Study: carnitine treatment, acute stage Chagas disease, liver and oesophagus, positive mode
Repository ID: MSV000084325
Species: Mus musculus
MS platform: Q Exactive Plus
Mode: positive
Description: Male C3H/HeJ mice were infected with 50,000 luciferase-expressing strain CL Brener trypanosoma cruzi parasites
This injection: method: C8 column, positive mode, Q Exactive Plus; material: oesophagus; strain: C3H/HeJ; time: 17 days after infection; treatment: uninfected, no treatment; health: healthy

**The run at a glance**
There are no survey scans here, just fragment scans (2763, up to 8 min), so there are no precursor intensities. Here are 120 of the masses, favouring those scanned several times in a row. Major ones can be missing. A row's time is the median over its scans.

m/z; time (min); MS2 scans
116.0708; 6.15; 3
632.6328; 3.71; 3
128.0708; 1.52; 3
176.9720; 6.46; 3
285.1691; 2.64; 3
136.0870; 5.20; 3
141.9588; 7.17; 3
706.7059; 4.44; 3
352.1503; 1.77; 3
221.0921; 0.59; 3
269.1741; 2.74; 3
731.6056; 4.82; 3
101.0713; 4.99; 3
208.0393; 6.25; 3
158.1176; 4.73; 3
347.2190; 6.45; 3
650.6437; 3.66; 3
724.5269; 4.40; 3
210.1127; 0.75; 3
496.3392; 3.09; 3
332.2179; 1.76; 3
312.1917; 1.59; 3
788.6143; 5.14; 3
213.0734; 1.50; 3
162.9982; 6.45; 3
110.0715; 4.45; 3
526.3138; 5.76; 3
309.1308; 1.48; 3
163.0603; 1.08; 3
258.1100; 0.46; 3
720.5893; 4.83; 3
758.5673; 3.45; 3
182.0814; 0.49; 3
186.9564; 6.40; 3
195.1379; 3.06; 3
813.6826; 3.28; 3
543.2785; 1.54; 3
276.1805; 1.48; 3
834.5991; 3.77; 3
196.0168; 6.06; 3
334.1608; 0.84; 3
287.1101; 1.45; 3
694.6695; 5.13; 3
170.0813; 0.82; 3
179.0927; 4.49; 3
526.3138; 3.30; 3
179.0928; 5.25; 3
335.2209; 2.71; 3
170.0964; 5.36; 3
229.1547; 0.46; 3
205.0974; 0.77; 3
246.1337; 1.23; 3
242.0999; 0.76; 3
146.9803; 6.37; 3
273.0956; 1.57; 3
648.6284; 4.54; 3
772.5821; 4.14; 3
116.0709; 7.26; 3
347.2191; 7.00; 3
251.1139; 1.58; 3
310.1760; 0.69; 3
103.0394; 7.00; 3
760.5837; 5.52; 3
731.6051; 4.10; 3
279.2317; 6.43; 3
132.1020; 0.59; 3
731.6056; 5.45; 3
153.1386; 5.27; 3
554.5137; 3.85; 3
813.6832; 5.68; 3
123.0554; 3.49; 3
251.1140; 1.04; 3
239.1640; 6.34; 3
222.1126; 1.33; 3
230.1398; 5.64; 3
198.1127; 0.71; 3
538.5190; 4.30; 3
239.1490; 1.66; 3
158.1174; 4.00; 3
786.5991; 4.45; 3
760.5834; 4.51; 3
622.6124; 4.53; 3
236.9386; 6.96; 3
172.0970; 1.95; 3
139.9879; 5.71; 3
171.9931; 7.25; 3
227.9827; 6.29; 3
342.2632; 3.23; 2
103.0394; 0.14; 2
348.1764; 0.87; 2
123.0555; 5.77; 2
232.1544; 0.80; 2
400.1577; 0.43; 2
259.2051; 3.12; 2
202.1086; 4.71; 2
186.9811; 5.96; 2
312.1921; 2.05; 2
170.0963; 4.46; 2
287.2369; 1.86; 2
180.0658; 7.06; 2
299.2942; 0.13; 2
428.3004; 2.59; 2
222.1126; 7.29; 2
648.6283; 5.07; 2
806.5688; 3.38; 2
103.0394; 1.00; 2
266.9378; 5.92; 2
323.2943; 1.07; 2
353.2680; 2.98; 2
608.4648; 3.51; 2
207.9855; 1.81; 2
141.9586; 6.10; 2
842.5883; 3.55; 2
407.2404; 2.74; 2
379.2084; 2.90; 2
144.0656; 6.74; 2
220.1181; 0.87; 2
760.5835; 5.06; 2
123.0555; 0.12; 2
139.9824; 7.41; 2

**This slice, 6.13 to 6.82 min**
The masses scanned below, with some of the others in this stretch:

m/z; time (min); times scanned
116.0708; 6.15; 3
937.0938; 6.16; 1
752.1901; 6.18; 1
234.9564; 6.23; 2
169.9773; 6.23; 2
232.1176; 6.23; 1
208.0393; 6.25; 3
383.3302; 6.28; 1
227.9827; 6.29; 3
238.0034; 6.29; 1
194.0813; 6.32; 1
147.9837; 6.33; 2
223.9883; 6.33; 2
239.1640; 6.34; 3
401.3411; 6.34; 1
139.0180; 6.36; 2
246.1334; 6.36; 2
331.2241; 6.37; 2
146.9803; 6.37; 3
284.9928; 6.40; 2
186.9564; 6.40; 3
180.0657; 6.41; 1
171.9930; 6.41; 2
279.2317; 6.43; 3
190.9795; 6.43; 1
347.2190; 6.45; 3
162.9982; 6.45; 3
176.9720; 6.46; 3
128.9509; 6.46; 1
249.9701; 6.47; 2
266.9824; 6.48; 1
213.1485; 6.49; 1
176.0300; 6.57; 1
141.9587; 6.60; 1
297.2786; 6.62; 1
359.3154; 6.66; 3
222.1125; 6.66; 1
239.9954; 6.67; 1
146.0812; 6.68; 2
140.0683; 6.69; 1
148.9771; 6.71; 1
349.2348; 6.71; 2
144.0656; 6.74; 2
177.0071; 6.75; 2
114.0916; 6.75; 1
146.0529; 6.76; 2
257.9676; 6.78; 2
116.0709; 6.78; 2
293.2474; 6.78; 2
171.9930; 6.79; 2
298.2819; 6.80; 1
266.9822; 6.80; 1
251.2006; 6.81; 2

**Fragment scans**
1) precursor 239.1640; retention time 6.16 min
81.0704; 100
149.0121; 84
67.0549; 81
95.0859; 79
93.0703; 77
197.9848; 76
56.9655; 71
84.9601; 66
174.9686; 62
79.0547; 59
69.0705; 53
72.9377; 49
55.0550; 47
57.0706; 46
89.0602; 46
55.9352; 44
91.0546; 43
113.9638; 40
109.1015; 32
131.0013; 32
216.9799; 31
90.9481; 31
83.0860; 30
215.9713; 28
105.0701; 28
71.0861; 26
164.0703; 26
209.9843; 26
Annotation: By mass alone: 95.0859 C7H11+, 93.0703 C7H9+, 81.0704 C6H9+, 79.0547 C6H7+, 67.0549 C5H7+.

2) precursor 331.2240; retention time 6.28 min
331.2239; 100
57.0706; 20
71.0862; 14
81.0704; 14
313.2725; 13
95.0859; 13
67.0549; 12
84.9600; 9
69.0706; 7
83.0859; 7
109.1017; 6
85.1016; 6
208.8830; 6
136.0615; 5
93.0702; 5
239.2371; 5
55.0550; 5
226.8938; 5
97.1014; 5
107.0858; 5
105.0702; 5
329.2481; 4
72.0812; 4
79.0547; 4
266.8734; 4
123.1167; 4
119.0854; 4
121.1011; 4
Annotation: Best ion formula, uncertain: C19H32NaO3+.

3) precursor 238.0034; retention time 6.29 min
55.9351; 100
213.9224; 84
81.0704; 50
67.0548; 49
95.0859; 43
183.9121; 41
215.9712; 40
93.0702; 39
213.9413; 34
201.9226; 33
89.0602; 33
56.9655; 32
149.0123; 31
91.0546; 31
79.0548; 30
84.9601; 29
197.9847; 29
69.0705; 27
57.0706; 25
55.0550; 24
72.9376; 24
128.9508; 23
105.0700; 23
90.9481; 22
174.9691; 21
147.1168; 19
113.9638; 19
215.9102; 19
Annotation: Likely inorganic or metal-containing ion.

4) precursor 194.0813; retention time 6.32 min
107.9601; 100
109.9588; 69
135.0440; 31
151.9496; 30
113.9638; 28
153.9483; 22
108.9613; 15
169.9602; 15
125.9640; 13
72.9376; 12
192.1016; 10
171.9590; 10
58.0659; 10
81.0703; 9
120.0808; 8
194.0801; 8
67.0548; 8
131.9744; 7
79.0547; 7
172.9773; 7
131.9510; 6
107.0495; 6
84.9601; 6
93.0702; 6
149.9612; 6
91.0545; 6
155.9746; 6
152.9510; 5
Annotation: Best ion formula, uncertain: C10H12NO3+. Another ion of the same compound would help confirm this. Some main peaks are unassigned, so the spectrum may be mixed.

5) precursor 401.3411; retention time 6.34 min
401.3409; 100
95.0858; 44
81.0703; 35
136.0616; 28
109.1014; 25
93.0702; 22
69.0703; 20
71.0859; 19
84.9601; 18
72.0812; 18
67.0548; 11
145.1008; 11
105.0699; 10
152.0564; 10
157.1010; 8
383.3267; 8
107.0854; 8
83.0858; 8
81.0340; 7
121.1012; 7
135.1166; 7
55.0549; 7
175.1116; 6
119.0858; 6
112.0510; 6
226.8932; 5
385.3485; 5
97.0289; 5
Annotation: Assigned product ions: 109.1014 C8H13+, 95.0858 C7H11+, 81.0703 C6H9+. C27H45O2+; most likely C27H44O2 as [M+H]+. No structure assigned.
Chance of each structure for C27H44O2 [M+H]+: 7-Oxocholesterol, CC(C)CCCC(C)C1CCC2C3C(=O)C=C4CC(O)CCC4(C)C3CCC12C, p=5%; alfacalcidol, C=C1C(=CC=C2CCCC3(C)C2CCC3C(C)CCCC(C)C)CC(O)CC1O, p=4%; CC(C)CCCC(C)C1CCC2C3C=CC45OC4C(O)CCC5(C)C3CCC12C, p=3%; CC(C)CCCC(C)C1CCC2C3C(C=O)=C4CC(O)CCC4(C)C3CCC12C, p=3%; other, p=85%

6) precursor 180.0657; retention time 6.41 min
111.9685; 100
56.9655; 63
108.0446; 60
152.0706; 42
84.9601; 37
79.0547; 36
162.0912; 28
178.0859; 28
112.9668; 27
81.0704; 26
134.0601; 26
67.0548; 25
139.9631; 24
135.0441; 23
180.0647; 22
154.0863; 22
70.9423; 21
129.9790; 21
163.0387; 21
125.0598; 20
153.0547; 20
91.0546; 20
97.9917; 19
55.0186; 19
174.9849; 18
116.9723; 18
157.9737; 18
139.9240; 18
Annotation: Best ion formula, uncertain: C9H10NO3+. This scan alone may not settle the call.

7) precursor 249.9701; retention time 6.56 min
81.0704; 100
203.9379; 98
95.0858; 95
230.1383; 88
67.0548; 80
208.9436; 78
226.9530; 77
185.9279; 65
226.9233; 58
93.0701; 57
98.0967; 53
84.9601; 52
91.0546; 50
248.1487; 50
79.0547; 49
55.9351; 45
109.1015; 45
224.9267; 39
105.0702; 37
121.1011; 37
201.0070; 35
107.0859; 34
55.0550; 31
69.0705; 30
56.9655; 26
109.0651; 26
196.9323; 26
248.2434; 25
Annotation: Likely inorganic or metal-containing ion. This scan alone may not settle the call.

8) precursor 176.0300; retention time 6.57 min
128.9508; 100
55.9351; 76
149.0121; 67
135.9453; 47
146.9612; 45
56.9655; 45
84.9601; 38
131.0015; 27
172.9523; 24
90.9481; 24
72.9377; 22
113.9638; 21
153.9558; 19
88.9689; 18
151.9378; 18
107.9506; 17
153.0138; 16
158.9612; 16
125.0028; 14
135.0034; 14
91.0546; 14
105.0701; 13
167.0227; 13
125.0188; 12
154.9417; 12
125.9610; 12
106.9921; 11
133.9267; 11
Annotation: No confident match or formula.

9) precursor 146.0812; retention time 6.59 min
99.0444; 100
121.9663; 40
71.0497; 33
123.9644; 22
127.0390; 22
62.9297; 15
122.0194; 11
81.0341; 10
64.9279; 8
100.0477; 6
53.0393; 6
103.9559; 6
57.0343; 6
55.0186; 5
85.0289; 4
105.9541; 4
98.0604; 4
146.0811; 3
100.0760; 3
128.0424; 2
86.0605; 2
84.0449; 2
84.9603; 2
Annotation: Peaks explained: 99.0444 C5H7O2+, 81.0341 C5H5O+, 71.0497 C4H7O+. Best ion formula, uncertain: C6H12NO3+.

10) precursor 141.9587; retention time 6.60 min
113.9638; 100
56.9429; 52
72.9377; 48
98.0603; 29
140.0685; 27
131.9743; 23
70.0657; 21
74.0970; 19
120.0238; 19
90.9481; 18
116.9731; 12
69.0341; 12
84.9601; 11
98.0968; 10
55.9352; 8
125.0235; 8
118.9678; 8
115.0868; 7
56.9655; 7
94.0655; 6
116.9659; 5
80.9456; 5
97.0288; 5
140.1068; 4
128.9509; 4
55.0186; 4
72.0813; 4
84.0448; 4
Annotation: Reads as iron adduct ion (FeC3H4NO2+).

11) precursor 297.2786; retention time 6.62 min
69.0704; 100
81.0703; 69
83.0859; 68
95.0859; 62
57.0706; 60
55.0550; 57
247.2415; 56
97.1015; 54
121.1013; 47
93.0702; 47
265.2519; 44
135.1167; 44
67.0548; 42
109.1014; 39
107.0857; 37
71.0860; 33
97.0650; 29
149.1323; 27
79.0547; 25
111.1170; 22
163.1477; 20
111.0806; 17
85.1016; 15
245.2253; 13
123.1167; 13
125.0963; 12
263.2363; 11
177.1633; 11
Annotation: Fragments: 95.0859 C7H11+, 83.0859 C6H11+, 81.0703 C6H9+, 69.0704 C5H9+, 57.0706 C4H9+, 55.0550 C4H7+. Formula C19H36O2 ([M+H]+), rings plus double bonds: 2. No structure assigned.

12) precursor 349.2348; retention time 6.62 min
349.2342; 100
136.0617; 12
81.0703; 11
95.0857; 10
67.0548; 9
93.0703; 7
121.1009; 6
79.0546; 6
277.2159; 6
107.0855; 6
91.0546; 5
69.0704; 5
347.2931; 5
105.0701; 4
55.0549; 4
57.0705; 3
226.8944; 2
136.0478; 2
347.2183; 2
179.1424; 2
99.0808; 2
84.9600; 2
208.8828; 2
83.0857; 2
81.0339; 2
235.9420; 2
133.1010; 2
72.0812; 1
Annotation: Peaks explained: 95.0857 C7H11+, 81.0703 C6H9+, 67.0548 C5H7+. C19H34NaO4+; most likely C19H34O4 as [M+Na]+. No structure assigned.

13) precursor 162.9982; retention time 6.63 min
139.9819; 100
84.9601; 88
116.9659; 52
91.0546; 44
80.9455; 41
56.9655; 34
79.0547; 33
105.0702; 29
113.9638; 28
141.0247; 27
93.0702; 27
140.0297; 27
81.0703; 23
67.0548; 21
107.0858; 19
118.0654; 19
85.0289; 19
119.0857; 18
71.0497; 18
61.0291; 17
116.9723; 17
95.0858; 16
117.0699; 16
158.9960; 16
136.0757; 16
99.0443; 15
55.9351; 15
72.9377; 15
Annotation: Likely inorganic or metal-containing ion. This scan alone may not settle the call.

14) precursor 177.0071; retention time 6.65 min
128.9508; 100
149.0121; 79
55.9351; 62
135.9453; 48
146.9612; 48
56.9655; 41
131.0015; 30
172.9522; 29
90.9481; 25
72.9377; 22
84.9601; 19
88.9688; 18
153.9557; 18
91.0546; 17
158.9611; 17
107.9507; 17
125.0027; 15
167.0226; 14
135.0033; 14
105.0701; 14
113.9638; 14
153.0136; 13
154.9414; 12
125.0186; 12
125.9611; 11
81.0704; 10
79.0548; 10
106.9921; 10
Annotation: Reads as iron adduct ion (FeC2H9N4O2+).

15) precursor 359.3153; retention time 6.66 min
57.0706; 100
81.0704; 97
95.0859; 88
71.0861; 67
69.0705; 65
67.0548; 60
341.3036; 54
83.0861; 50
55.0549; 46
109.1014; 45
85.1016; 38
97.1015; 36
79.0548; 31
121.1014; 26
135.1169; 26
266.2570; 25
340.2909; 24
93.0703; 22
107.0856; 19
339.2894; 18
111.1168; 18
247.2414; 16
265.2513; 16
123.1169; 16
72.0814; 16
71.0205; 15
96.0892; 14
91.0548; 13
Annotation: Fragments: 95.0859 C7H11+, 81.0704 C6H9+, 57.0706 C4H9+. Probably MG 18:0, C21H42O4, as [M+H]+.

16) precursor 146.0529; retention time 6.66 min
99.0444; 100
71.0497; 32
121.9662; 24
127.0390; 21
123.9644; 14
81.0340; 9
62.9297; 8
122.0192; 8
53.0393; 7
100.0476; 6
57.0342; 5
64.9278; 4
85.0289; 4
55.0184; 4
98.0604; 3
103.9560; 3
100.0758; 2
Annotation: Ion formula C6H9O4+; adduct and structure open. The selected precursor is its M+1 isotope peak.

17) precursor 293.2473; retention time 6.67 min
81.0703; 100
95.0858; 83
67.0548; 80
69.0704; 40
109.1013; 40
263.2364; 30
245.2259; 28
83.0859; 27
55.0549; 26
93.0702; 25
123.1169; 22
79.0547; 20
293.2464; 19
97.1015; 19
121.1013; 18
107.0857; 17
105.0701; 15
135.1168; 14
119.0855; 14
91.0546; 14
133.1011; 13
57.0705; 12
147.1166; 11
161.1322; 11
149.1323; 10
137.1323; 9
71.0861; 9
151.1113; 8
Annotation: Assigned product ions: 95.0858 C7H11+, 81.0703 C6H9+, 67.0548 C5H7+. Tentatively the lipid FA 18:3 methyl ester (C19H32O2, [M+H]+).

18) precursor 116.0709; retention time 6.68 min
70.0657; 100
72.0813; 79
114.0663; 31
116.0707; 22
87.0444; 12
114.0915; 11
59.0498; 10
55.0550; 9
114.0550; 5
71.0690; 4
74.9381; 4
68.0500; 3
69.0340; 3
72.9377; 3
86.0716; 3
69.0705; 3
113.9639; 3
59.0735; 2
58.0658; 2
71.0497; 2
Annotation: Tentatively Proline, O=C(O)C1CCCN1 (C5H9NO2, [M+H]+). Likely class: Carboxylic acids and derivatives.
Chance of each structure for C5H9NO2 [M+H]+: Proline, O=C(O)C1CCCN1, p=68%; 2-imino-3-methylbutanoic acid, CC(C)C(=N)C(=O)O, p=4%; 2-(prop-1-enylamino)acetic acid, CC=CNCC(=O)O, p=3%; other, p=25%

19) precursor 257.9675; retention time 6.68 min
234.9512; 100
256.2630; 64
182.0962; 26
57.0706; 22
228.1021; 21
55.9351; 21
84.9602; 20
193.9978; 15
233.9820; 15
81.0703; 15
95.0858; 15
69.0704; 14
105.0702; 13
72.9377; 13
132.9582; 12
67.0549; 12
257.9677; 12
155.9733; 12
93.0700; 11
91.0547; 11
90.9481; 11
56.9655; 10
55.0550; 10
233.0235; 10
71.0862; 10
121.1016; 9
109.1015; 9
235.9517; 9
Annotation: By mass alone: 57.0706 C4H9+, 55.0550 C4H7+.

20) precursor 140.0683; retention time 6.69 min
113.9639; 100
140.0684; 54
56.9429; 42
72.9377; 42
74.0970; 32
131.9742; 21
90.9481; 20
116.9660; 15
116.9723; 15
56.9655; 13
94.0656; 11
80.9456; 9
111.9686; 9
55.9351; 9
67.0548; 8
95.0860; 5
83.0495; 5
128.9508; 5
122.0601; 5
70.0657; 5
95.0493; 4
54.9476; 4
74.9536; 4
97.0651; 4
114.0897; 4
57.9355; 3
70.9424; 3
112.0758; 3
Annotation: Likely inorganic or metal-containing ion. This scan alone may not settle the call.

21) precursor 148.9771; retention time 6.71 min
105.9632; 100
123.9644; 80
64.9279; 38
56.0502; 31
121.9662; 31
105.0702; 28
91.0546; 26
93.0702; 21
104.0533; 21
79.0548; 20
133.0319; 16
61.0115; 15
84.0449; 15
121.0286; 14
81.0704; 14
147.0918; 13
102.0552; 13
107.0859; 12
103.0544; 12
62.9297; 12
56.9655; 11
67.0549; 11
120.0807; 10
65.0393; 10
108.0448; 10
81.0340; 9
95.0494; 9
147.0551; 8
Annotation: Likely inorganic or metal-containing ion. This scan alone may not settle the call.

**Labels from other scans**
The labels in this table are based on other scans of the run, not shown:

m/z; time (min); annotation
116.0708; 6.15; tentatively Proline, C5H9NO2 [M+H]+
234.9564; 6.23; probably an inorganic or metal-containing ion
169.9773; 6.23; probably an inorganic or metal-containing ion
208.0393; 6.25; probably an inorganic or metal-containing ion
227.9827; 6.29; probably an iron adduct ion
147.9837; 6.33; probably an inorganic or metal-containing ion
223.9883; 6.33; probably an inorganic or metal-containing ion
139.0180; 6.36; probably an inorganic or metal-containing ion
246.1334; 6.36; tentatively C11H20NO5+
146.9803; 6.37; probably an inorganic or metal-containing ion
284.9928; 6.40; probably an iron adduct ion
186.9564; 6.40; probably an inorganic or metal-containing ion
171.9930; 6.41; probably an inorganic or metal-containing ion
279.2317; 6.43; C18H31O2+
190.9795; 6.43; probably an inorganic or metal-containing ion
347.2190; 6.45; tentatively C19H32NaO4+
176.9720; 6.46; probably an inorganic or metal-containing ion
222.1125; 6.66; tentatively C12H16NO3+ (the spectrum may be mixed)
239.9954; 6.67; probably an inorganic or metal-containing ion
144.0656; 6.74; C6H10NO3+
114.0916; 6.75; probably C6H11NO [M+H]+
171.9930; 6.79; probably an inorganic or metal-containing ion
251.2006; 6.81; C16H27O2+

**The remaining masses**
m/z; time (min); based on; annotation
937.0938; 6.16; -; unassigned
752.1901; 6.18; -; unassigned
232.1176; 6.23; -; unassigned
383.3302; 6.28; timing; probably [M+H-H2O]+ of the molecule that gives 401.3411 (C27H44O2)
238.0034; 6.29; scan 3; probably an inorganic or metal-containing ion
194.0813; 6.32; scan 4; tentatively C10H12NO3+ (the spectrum may be mixed)
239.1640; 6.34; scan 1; unassigned
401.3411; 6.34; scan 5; probably C27H44O2 [M+H]+
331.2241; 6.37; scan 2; tentatively C19H32NaO3+
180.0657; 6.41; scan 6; tentatively C9H10NO3+
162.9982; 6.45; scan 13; probably an inorganic or metal-containing ion
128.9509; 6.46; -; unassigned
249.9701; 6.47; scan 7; probably an inorganic or metal-containing ion
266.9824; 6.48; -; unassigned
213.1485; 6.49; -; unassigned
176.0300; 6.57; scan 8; unassigned
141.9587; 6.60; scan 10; probably an iron adduct ion
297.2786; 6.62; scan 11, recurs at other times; probably C19H36O2 [M+H]+ (perhaps background, or a peak's tail)
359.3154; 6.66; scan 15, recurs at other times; likely MG 18:0, C21H42O4 [M+H]+ (perhaps background, or a peak's tail)
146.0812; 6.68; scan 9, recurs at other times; tentatively C6H12NO3+ (perhaps background, or a peak's tail)
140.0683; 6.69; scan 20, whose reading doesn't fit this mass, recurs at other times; unassigned (perhaps background, or a peak's tail)
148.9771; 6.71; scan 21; probably an inorganic or metal-containing ion
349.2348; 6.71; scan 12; probably C19H34O4 [M+Na]+
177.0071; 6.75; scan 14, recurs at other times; probably an iron adduct ion (perhaps background, or a peak's tail)
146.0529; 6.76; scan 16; perhaps an isotope peak of C6H9O4+
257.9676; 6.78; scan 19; unassigned
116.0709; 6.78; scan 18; tentatively Proline, C5H9NO2 [M+H]+
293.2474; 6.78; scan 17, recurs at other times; tentatively FA 18:3 methyl ester, C19H32O2 [M+H]+ (perhaps background, or a peak's tail)
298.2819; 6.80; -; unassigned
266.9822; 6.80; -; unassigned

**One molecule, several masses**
- At 6.34 min, 2 masses probably come from one molecule, C27H44O2: 401.3411 [M+H]+ and 383.3302 [M+H-H2O]+.